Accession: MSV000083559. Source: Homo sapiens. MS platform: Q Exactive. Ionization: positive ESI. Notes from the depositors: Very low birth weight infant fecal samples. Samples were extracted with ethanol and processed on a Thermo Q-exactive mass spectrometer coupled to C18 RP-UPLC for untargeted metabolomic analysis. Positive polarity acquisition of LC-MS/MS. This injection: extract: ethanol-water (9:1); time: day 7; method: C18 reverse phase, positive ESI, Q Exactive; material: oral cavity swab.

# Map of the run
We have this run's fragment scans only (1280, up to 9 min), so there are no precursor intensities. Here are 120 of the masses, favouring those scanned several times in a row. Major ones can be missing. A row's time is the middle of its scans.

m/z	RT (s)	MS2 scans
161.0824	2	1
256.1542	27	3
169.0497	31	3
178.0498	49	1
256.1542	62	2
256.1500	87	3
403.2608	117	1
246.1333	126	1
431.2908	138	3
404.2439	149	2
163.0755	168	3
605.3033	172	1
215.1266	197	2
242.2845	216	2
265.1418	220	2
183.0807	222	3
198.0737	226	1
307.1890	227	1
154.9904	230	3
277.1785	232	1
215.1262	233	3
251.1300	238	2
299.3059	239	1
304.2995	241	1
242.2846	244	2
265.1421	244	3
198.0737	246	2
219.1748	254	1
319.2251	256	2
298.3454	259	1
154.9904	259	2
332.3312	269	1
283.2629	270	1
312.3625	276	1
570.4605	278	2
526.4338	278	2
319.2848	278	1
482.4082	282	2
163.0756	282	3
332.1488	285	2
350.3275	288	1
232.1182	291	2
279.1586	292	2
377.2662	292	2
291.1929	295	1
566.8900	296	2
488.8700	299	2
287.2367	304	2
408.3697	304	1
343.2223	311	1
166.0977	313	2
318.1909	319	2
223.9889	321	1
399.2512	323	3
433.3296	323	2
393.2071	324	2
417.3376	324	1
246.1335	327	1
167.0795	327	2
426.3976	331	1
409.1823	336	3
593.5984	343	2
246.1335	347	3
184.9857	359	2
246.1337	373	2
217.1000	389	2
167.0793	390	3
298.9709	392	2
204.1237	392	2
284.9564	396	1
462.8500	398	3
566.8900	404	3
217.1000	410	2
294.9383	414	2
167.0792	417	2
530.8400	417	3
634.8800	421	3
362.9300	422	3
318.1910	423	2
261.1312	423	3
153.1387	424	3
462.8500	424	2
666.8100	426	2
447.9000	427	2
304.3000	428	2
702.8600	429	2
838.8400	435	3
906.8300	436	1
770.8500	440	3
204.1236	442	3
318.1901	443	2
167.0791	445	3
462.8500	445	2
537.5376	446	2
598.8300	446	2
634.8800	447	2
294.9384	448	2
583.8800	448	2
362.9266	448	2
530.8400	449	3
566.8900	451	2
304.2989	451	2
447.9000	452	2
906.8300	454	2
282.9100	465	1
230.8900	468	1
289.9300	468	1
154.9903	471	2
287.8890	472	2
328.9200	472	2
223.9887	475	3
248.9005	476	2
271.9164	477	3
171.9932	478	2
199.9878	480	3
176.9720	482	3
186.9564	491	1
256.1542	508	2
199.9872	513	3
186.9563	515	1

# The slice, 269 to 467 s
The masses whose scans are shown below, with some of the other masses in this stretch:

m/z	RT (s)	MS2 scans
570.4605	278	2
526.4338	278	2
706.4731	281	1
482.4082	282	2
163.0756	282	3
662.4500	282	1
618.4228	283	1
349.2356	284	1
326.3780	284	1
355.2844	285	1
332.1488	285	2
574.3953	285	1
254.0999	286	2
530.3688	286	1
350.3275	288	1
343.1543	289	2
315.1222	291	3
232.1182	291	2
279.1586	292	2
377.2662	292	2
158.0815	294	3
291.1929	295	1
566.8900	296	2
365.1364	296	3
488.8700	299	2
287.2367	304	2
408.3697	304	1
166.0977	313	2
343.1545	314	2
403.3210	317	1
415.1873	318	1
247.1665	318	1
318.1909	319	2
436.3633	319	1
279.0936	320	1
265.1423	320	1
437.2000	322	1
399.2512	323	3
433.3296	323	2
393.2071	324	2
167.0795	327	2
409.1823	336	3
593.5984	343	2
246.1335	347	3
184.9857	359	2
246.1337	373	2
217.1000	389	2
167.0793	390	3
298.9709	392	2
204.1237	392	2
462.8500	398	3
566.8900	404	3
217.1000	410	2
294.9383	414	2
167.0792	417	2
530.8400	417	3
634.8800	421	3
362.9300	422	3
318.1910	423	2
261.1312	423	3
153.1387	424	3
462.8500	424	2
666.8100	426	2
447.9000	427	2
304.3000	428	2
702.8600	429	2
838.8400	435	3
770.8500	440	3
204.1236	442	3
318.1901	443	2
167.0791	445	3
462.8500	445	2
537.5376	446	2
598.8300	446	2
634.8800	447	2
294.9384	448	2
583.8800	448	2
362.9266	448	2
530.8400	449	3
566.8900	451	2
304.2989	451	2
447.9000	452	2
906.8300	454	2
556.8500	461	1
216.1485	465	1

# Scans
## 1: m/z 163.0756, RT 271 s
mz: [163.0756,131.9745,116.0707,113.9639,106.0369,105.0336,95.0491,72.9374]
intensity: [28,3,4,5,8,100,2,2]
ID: Composition C10H11O2+; not identified further. Possibly formed in the source. Estimated probability 1.00.
Fragment ions:
- m/z 105.0336 C7H5O+ loss of C3H6O
- m/z 163.0756 C10H11O2+ (precursor)

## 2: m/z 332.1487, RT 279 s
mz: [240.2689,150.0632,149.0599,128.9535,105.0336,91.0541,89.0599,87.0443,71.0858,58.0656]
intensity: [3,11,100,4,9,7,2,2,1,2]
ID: Tentatively Diethylene glycol dibenzoate, O=C(OCCOCCOC(=O)c1ccccc1)c1ccccc1 (C18H18O5, [M+NH4]+). Estimated probability 0.69. Class: Benzene and substituted derivatives.
Chance of each structure for C18H18O5 [M+NH4]+:
- Diethylene glycol dibenzoate, O=C(OCCOCCOC(=O)c1ccccc1)c1ccccc1: 0.69
- other: 0.31
Fragment ions:
- m/z 91.0541 C7H7+
- m/z 105.0336 C7H5O+
- m/z 149.0599 C9H9O2+ loss of C9H13NO3

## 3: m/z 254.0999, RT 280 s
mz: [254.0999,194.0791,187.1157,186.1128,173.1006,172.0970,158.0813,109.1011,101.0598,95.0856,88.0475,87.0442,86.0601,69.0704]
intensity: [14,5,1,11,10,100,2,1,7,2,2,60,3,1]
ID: Tentatively 2-[acetyl(2-acetyloxyethyl)amino]ethyl acetate, CC(=O)OCCN(CCOC(C)=O)C(C)=O (C10H17NO5, [M+Na]+). Estimated probability 0.65. Class: Carboxylic acids and derivatives.
Chance of each structure for C10H17NO5 [M+Na]+:
- 2-[acetyl(2-acetyloxyethyl)amino]ethyl acetate, CC(=O)OCCN(CCOC(C)=O)C(C)=O: 0.65
- other: 0.35
Fragment ions:
- m/z 87.0442 C4H7O2+ loss of C6H10NNaO3
- m/z 101.0598 C5H9O2+ loss of C5H8NNaO3
- m/z 172.0970 C8H14NO3+ loss of C2H3NaO2
- m/z 186.1128 C9H16NO3+ loss of CHNaO2
- m/z 194.0791 C8H13NNaO3+ loss of C2H4O2
- m/z 254.0999 C10H17NNaO5+ (precursor)

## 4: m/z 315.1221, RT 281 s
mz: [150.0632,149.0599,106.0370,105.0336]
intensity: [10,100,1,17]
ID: [M+H]+ of C18H18O5, probably Diethylene glycol dibenzoate, O=C(OCCOCCOC(=O)c1ccccc1)c1ccccc1. Estimated probability 0.84.
Chance of each structure for C18H18O5 [M+H]+:
- Diethylene glycol dibenzoate, O=C(OCCOCCOC(=O)c1ccccc1)c1ccccc1: 0.84
- other: 0.16
Fragment ions:
- m/z 105.0336 C7H5O+ benzoyl
- m/z 149.0599 C9H9O2+ loss of C9H10O3

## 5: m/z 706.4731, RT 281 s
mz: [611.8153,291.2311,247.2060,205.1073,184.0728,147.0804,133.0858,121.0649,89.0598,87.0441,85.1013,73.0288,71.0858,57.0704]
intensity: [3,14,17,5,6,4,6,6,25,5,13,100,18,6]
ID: C36H68NO12+; most likely C36H64O12 as [M+NH4]+. No structure assigned. Estimated probability 0.91.
Chance of each structure for C36H64O12 [M+NH4]+:
- CCCCCCCCCc1ccc(OCCOCCOCCOCCOCCOCCOCCOCCOCCOCCOC=O)cc1 (in silico): 0.15
- CCCCCCCCCc1ccc(OCCOCCOCCOCCOCCOCCOCCOCCOCCOCC(=O)OC)cc1: 0.08
- CCCCCCCCCc1ccc(OCCOCCOCCOCCOCCOCCOCCOCCOCCOCCC(=O)O)cc1: 0.07
- other: 0.70
Fragment ions:
- m/z 57.0704 C4H9+
- m/z 71.0858 C5H11+
- m/z 73.0288 C3H5O2+
- m/z 85.1013 C6H13+
- m/z 87.0441 C4H7O2+
- m/z 89.0598 C4H9O2+
- m/z 121.0649 C8H9O+
- m/z 133.0858 C6H13O3+
- m/z 147.0804 C10H11O+
- m/z 205.1073 C9H17O5+
- m/z 247.2060 C17H27O+
- m/z 291.2311 C19H31O2+

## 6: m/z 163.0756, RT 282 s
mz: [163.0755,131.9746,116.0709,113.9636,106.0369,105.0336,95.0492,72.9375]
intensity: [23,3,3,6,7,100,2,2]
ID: Composition C10H11O2+; not identified further. Possibly formed in the source. Estimated probability 1.00.
Fragment ions:
- m/z 105.0336 C7H5O+ loss of C3H6O
- m/z 163.0755 C10H11O2+ (precursor)

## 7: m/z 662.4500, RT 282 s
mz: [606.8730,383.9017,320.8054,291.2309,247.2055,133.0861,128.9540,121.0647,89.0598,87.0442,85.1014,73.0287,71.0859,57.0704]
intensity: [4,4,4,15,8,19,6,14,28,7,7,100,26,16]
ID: C34H64NO11+; most likely C34H60O11 as [M+NH4]+. No structure assigned. Estimated probability 0.90. Class: Benzene and substituted derivatives.
Chance of each structure for C34H60O11 [M+NH4]+:
- CCCCCCCCCc1ccc(OCCOCCOCCOCCOCCOCCOCCOCCOCCOC=O)cc1 (in silico): 0.14
- CCCCCCCCCc1ccc(OCCOCCOCCOCCOCCOCCOCCOCCOCCC(=O)O)cc1: 0.13
- CCCCCCCCCc1ccc(OCCOCCOCCOCCOCCOCCOCCOCCOCC(=O)OC)cc1: 0.05
- other: 0.68
Fragment ions:
- m/z 57.0704 C4H9+
- m/z 71.0859 C5H11+
- m/z 73.0287 C3H5O2+
- m/z 85.1014 C6H13+
- m/z 87.0442 C4H7O2+
- m/z 89.0598 C4H9O2+
- m/z 121.0647 C8H9O+
- m/z 133.0861 C6H13O3+
- m/z 247.2055 C17H27O+
- m/z 291.2309 C19H31O2+

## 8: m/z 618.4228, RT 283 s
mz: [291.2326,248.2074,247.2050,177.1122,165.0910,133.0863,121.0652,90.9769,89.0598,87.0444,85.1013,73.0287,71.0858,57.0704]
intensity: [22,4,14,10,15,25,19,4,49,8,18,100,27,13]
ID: Best ion formula, uncertain: C32H60NO10+. Estimated probability 0.63.
Chance of each structure for C32H56O10 [M+NH4]+:
- CCCCCCCCCc1ccc(OCCOCCOCCOCCOCCOCCOCCOCCOC=O)cc1 (in silico): 0.10
- CCCCCCCCCc1ccc(OCCOCCOCCOCCOCCOCCOCCOCCC(=O)O)cc1: 0.04
- other: 0.86
Fragment ions:
- m/z 57.0704 C4H9+
- m/z 71.0858 C5H11+
- m/z 73.0287 C3H5O2+
- m/z 85.1013 C6H13+
- m/z 87.0444 C4H7O2+
- m/z 89.0598 C4H9O2+
- m/z 121.0652 C8H9O+
- m/z 133.0863 C6H13O3+
- m/z 165.0910 C10H13O2+
- m/z 177.1122 C8H17O4+
- m/z 247.2050 C17H27O+
- m/z 291.2326 C19H31O2+

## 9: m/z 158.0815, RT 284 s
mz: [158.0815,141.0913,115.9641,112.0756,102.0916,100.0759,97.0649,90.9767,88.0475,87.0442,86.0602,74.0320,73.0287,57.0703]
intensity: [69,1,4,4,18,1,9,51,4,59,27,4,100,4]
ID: Best ion formula, uncertain: C7H12NO3+. Estimated probability 0.81.
Fragment ions:
- m/z 73.0287 C3H5O2+ loss of C4H7NO
- m/z 86.0602 C4H8NO+ loss of C3H4O2
- m/z 87.0442 C4H7O2+ loss of C3H5NO
- m/z 97.0649 C6H9O+ loss of CH3NO2
- m/z 102.0916 C5H12NO+ loss of C2O2
- m/z 112.0756 C6H10NO+ loss of CH2O2
- m/z 158.0815 C7H12NO3+ (precursor)

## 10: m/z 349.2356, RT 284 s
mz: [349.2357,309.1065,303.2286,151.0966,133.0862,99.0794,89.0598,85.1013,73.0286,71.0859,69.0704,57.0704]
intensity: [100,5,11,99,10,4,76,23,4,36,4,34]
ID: Small ions: 89.0598 C4H9O2+, 85.1013 C6H13+, 71.0859 C5H11+, 57.0704 C4H9+. Often a marker: 89.0598 (polyethylene glycol unit); isomers are possible. Ranked ion formulas (unconfirmed): C19H34NaO4+, score 0.18; C16H33N2O6+, score 0.12.

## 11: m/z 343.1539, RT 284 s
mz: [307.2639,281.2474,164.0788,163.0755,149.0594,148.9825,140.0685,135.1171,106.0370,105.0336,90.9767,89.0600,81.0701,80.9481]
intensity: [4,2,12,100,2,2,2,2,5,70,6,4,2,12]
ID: Tentatively Di(propylene glycol) dibenzoate, CC(COCC(C)OC(=O)c1ccccc1)OC(=O)c1ccccc1 (C20H22O5, [M+H]+). Estimated probability 0.60. Class: Benzene and substituted derivatives.
Chance of each structure for C20H22O5 [M+H]+:
- Di(propylene glycol) dibenzoate, CC(COCC(C)OC(=O)c1ccccc1)OC(=O)c1ccccc1: 0.60
- 2-(2-benzoyloxypropoxy)propyl benzoate, CC(COC(=O)c1ccccc1)OCC(C)OC(=O)c1ccccc1: 0.11
- 3-(3-benzoyloxypropoxy)propyl benzoate, O=C(OCCCOCCCOC(=O)c1ccccc1)c1ccccc1: 0.10
- 2-(1-benzoyloxypropan-2-yloxy)propyl benzoate, CC(COC(=O)c1ccccc1)OC(C)COC(=O)c1ccccc1: 0.09
- other: 0.10
Fragment ions:
- m/z 105.0336 C7H5O+
- m/z 163.0755 C10H11O2+ loss of C10H12O3

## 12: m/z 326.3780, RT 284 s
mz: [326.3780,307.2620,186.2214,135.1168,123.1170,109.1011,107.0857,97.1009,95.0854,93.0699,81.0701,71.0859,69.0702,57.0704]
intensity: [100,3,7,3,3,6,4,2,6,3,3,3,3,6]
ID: Best ion formula, uncertain: C22H48N+.

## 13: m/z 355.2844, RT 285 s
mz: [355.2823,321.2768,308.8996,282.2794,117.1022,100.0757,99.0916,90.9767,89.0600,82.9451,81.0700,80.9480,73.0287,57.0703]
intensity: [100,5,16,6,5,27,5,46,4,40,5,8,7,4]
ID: Composition C21H39O4+; not identified further. This scan alone may not settle the call. Some main peaks are unassigned, so the spectrum may be mixed.

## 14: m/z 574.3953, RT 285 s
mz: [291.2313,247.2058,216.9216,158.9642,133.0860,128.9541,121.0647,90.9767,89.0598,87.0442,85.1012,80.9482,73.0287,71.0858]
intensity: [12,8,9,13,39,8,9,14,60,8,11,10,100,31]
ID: [M+NH4]+ of C30H52O9; a weak lead is CCCCCCCCCc1ccc(OCCOCCOCCOCCOCCOCCOCCC(=O)O)cc1 or something close to it. Estimated probability 0.51.
Chance of each structure for C30H52O9 [M+NH4]+:
- CCCCCCCCCc1ccc(OCCOCCOCCOCCOCCOCCOCCC(=O)O)cc1: 0.21
- CCCCCCCCCc1ccc(OCCOCCOCCOCCOCCOCCOCCOC=O)cc1 (in silico): 0.05
- other: 0.74
Fragment ions:
- m/z 71.0858 C5H11+
- m/z 73.0287 C3H5O2+
- m/z 85.1012 C6H13+
- m/z 87.0442 C4H7O2+
- m/z 89.0598 C4H9O2+
- m/z 121.0647 C8H9O+
- m/z 133.0860 C6H13O3+
- m/z 247.2058 C17H27O+
- m/z 291.2313 C19H31O2+

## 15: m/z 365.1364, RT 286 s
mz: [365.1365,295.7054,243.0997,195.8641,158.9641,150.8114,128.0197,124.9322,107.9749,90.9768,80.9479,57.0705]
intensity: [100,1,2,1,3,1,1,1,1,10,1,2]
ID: Best ion formula, uncertain: C20H22NaO5+. This ion alone may not settle the call.

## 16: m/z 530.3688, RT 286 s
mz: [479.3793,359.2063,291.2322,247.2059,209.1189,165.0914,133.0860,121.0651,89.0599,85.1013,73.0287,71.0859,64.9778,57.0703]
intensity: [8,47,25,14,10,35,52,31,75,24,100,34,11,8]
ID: [M+NH4]+ of C28H48O8; a weak lead is CCCCCCCCc1ccc(OCCOCCOCCOCCOCCOCCOCC=O)cc1 or something close to it. Estimated probability 0.51.
Fragment ions:
- m/z 57.0703 C4H9+
- m/z 71.0859 C5H11+
- m/z 73.0287 C3H5O2+
- m/z 85.1013 C6H13+
- m/z 121.0651 C8H9O+
- m/z 165.0914 C10H13O2+
- m/z 209.1189 C15H15N+•
- m/z 247.2059 C17H27O+
- m/z 291.2322 C19H31O2+
- m/z 359.2063 C18H31O7+ loss of C10H21NO

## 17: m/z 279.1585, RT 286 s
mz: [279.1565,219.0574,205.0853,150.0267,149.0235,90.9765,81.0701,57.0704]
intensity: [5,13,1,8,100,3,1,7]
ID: Likely Dibutyl phthalate, CCCCOC(=O)c1ccccc1C(=O)OCCCC or a close isomer (C16H22O4, [M+H]+). Estimated probability 0.81. Class: Benzene and substituted derivatives.
Fragment ions:
- m/z 57.0704 C4H9+
- m/z 149.0235 C8H5O3+ loss of C8H18O
- m/z 279.1565 C16H23O4+ (precursor)

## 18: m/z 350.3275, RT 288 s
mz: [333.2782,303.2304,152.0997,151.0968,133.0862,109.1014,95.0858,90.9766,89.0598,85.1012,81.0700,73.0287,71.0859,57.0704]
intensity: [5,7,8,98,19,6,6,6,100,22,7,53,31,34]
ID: [M+NH4]+ of C19H40O4; a weak lead is 2-[2-(2-tridecoxyethoxy)ethoxy]ethanol, CCCCCCCCCCCCCOCCOCCOCCO or something close to it. Estimated probability 0.63. Class: Organooxygen compounds.
Fragment ions:
- m/z 57.0704 C4H9+
- m/z 71.0859 C5H11+
- m/z 73.0287 C3H5O2+
- m/z 81.0700 C6H9+
- m/z 85.1012 C6H13+
- m/z 95.0858 C7H11+
- m/z 109.1014 C8H13+
- m/z 151.0968 C6H15O4+ loss of C13H29N

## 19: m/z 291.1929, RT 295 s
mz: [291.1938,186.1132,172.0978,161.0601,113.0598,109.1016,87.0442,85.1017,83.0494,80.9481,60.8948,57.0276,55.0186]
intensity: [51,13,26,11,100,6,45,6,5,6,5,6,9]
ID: Small ions: 172.0978 C8H14NO3+, 109.1016 C8H13+, 87.0442 C4H7O2+, 85.1017 C6H13+, 55.0186 C3H3O+. Ranked ion formulas (unconfirmed): C13H27N2O5+, score 0.10.

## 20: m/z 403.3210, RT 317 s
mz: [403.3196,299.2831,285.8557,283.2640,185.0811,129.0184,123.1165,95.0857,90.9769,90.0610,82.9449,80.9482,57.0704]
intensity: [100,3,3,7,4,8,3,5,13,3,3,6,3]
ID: Small ions: 123.1165 C9H15+, 95.0857 C7H11+, 57.0704 C4H9+.

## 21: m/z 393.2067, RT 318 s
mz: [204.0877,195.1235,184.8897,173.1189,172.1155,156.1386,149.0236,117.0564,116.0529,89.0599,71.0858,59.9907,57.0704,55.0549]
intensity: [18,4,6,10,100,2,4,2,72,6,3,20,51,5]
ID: C18H37N2OS3+; most likely C18H36N2OS3 as [M+H]+. No structure assigned. This scan alone may not settle the call. Estimated probability 0.82.
Chance of each structure for C18H36N2OS3 [M+H]+:
- CCCCN(CCCC)C(=O)SSC(=S)N(CCCC)CCCC (in silico): 0.13
- other: 0.87
Fragment ions:
- m/z 55.0549 C4H7+
- m/z 57.0704 C4H9+
- m/z 59.9907 CH2NS+
- m/z 116.0529 C5H10NS+
- m/z 172.1155 C9H18NS+
- m/z 204.0877 C9H18NS2+ loss of C9H19NOS

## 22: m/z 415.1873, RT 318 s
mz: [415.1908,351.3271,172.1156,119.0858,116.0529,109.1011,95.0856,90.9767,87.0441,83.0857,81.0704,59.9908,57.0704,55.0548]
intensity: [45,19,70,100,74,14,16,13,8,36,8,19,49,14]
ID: C18H36N2NaOS3+; most likely C18H36N2OS3 as [M+Na]+. No structure assigned. This ion alone may not settle the call. Estimated probability 0.76.
Fragment ions:
- m/z 55.0548 C4H7+
- m/z 57.0704 C4H9+
- m/z 59.9908 CH2NS+
- m/z 81.0704 C6H9+
- m/z 83.0857 C6H11+
- m/z 95.0856 C7H11+
- m/z 109.1011 C8H13+
- m/z 116.0529 C5H10NS+
- m/z 119.0858 C9H11+
- m/z 172.1156 C9H18NS+
- m/z 415.1908 C18H36N2NaOS3+ (precursor)

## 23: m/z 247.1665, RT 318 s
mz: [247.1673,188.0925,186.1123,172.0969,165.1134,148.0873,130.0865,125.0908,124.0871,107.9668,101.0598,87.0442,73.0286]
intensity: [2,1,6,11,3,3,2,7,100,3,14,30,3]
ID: Best ion formula, uncertain: C12H19N6+. This ion alone may not settle the call. Estimated probability 0.59.
Fragment ions:
- m/z 124.0871 C6H10N3+ loss of C6H9N3
- m/z 247.1673 C12H19N6+ (precursor)

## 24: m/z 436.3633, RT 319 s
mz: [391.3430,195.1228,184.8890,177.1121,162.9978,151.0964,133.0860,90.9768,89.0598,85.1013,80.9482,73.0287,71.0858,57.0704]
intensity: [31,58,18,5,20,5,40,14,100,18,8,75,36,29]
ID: C23H50NO6+; most likely C23H46O6 as [M+NH4]+. No structure assigned. Estimated probability 0.88. Class: Carboxylic acids and derivatives.
Chance of each structure for C23H46O6 [M+NH4]+:
- CCCCCCCCCCCCCCOCCOCCOCCOCCOC=O (in silico): 0.21
- other: 0.79
Fragment ions:
- m/z 57.0704 C4H9+
- m/z 71.0858 C5H11+
- m/z 73.0287 C3H5O2+
- m/z 85.1013 C6H13+
- m/z 151.0964 C6H15O4+
- m/z 195.1228 C8H19O5+
- m/z 391.3430 C22H47O5+ loss of CH3NO

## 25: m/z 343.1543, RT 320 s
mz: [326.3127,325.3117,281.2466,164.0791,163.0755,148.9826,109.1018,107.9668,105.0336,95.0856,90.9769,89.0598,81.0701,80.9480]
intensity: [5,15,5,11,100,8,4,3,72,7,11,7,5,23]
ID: Tentatively Di(propylene glycol) dibenzoate, CC(COCC(C)OC(=O)c1ccccc1)OC(=O)c1ccccc1 (C20H22O5, [M+H]+). Estimated probability 0.57. Class: Benzene and substituted derivatives.
Chance of each structure for C20H22O5 [M+H]+:
- Di(propylene glycol) dibenzoate, CC(COCC(C)OC(=O)c1ccccc1)OC(=O)c1ccccc1: 0.57
- 2-(2-benzoyloxypropoxy)propyl benzoate, CC(COC(=O)c1ccccc1)OCC(C)OC(=O)c1ccccc1: 0.11
- 3-(3-benzoyloxypropoxy)propyl benzoate, O=C(OCCCOCCCOC(=O)c1ccccc1)c1ccccc1: 0.10
- 2-(1-benzoyloxypropan-2-yloxy)propyl benzoate, CC(COC(=O)c1ccccc1)OC(C)COC(=O)c1ccccc1: 0.09
- other: 0.13
Fragment ions:
- m/z 81.0701 C6H9+
- m/z 95.0856 C7H11+
- m/z 105.0336 C7H5O+
- m/z 109.1018 C8H13+
- m/z 163.0755 C10H11O2+ loss of C10H12O3

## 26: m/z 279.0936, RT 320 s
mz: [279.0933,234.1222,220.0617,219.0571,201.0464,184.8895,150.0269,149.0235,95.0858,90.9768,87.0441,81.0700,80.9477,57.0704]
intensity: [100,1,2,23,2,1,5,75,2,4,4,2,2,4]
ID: Best ion formula, uncertain: C18H16OP+.

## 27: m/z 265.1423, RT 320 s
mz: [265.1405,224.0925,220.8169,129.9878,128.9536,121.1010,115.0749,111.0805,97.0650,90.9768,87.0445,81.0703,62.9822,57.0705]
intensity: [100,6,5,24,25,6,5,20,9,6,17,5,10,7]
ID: Small ions: 121.1010 C9H13+, 87.0445 C4H7O2+, 81.0703 C6H9+, 57.0705 C4H9+.

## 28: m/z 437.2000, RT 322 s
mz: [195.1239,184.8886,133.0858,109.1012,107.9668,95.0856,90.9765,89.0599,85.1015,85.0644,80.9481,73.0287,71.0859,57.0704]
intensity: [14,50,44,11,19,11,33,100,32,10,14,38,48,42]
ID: Small ions: 109.1012 C8H13+, 95.0856 C7H11+, 89.0599 C4H9O2+, 85.1015 C6H13+, 73.0287 C3H5O2+, 71.0859 C5H11+, 57.0704 C4H9+. Often a marker: 89.0599 (polyethylene glycol unit); isomers are possible.

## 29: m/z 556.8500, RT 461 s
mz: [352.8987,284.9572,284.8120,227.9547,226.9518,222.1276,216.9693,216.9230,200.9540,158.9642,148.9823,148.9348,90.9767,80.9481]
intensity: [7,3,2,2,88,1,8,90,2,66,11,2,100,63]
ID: Likely inorganic or metal-containing ion. Estimated probability 0.80.

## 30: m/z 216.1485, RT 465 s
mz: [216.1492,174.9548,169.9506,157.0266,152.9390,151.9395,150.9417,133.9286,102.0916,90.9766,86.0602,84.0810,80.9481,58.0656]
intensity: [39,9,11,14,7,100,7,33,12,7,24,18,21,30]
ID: Small ions: 84.0810 C5H10N+, 58.0656 C3H8N+. Often a marker: 84.0810 (lysine or pipecolate immonium); isomers are possible.

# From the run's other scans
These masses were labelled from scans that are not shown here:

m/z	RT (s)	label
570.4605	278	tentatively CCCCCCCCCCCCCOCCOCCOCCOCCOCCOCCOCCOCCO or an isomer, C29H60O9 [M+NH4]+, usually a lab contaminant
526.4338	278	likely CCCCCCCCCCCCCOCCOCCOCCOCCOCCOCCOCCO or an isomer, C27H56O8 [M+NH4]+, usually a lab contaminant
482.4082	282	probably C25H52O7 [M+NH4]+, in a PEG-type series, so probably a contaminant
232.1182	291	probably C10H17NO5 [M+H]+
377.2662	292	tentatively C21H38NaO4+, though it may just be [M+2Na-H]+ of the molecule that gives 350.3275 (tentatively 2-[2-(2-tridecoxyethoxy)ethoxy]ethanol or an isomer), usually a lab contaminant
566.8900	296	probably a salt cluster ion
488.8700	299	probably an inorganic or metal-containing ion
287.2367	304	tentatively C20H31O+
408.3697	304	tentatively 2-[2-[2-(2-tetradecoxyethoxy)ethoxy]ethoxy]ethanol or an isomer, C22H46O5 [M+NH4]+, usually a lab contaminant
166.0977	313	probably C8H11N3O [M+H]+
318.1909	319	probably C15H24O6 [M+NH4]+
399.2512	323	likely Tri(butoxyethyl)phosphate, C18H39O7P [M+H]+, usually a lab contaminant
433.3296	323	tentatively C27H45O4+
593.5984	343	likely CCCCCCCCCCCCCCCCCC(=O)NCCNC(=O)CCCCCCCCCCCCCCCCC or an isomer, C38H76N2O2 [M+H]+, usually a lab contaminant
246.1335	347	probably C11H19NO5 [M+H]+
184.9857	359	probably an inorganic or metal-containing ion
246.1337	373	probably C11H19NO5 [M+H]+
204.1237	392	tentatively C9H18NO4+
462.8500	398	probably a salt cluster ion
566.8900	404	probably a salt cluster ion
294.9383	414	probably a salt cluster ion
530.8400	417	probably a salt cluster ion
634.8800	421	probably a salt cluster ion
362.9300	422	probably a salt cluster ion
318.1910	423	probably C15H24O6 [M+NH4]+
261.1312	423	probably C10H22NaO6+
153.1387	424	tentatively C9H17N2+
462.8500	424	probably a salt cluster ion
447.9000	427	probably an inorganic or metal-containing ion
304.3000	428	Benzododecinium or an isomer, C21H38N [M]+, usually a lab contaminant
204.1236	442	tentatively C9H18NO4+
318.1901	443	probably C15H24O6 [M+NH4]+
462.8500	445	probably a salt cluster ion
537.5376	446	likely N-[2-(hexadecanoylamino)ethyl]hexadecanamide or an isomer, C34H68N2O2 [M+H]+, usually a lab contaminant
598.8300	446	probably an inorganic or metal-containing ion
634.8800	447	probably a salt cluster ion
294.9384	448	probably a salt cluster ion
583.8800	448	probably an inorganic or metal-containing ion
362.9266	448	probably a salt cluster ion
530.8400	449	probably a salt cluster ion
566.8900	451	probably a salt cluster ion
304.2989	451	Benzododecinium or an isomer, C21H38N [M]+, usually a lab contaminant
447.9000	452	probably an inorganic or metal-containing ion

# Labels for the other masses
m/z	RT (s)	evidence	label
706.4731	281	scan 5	probably C36H64O12 [M+NH4]+, in a PEG-type series, so probably a contaminant
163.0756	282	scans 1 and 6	C10H11O2+
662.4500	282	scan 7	probably C34H60O11 [M+NH4]+, in a PEG-type series, so probably a contaminant
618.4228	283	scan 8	tentatively C32H60NO10+, in a PEG-type series, so probably a contaminant
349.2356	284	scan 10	unknown
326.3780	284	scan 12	tentatively C22H48N+
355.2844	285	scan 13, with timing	probably C21H39O4+ (the spectrum may be mixed), though it may just be [M+Na]+ of the molecule that gives 350.3275 (tentatively 2-[2-(2-tridecoxyethoxy)ethoxy]ethanol or an isomer), usually a lab contaminant
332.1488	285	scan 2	tentatively Diethylene glycol dibenzoate, C18H18O5 [M+NH4]+, usually a lab contaminant
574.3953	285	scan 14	tentatively CCCCCCCCCc1ccc(OCCOCCOCCOCCOCCOCCOCCC(=O)O)cc1 or an isomer, C30H52O9 [M+NH4]+, usually a lab contaminant
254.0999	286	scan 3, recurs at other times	tentatively 2-[acetyl(2-acetyloxyethyl)amino]ethyl acetate, C10H17NO5 [M+Na]+, usually a lab contaminant (perhaps background, or a peak's tail)
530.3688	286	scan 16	tentatively CCCCCCCCc1ccc(OCCOCCOCCOCCOCCOCCOCC=O)cc1 or an isomer, C28H48O8 [M+NH4]+, usually a lab contaminant
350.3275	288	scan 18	tentatively 2-[2-(2-tridecoxyethoxy)ethoxy]ethanol or an isomer, C19H40O4 [M+NH4]+, usually a lab contaminant
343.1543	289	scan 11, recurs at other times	tentatively Di(propylene glycol) dibenzoate, C20H22O5 [M+H]+, usually a lab contaminant (perhaps background, or a peak's tail)
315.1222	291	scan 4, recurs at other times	likely Diethylene glycol dibenzoate, C18H18O5 [M+H]+, usually a lab contaminant (perhaps background, or a peak's tail)
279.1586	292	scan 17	likely Dibutyl phthalate or an isomer, C16H22O4 [M+H]+, usually a lab contaminant
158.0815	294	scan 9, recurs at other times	tentatively C7H12NO3+ (perhaps background, or a peak's tail)
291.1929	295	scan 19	unknown
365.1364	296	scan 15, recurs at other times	tentatively C20H22NaO5+ (perhaps background, or a peak's tail)
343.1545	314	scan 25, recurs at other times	tentatively Di(propylene glycol) dibenzoate, C20H22O5 [M+H]+, usually a lab contaminant (perhaps background, or a peak's tail)
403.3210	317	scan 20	unknown
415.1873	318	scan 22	probably C18H36N2OS3 [M+Na]+
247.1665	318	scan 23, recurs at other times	tentatively C12H19N6+ (perhaps background, or a peak's tail)
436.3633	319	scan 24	probably C23H46O6 [M+NH4]+
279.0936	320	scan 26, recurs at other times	tentatively C18H16OP+ (perhaps background, or a peak's tail)
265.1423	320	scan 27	unknown
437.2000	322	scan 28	unknown
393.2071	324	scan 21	probably C18H36N2OS3 [M+H]+
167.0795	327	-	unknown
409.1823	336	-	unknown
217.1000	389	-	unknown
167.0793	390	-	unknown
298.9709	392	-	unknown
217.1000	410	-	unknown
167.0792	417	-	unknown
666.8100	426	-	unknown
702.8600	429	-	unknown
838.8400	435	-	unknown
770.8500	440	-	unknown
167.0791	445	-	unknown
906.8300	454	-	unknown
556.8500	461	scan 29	probably an inorganic or metal-containing ion
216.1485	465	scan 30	unknown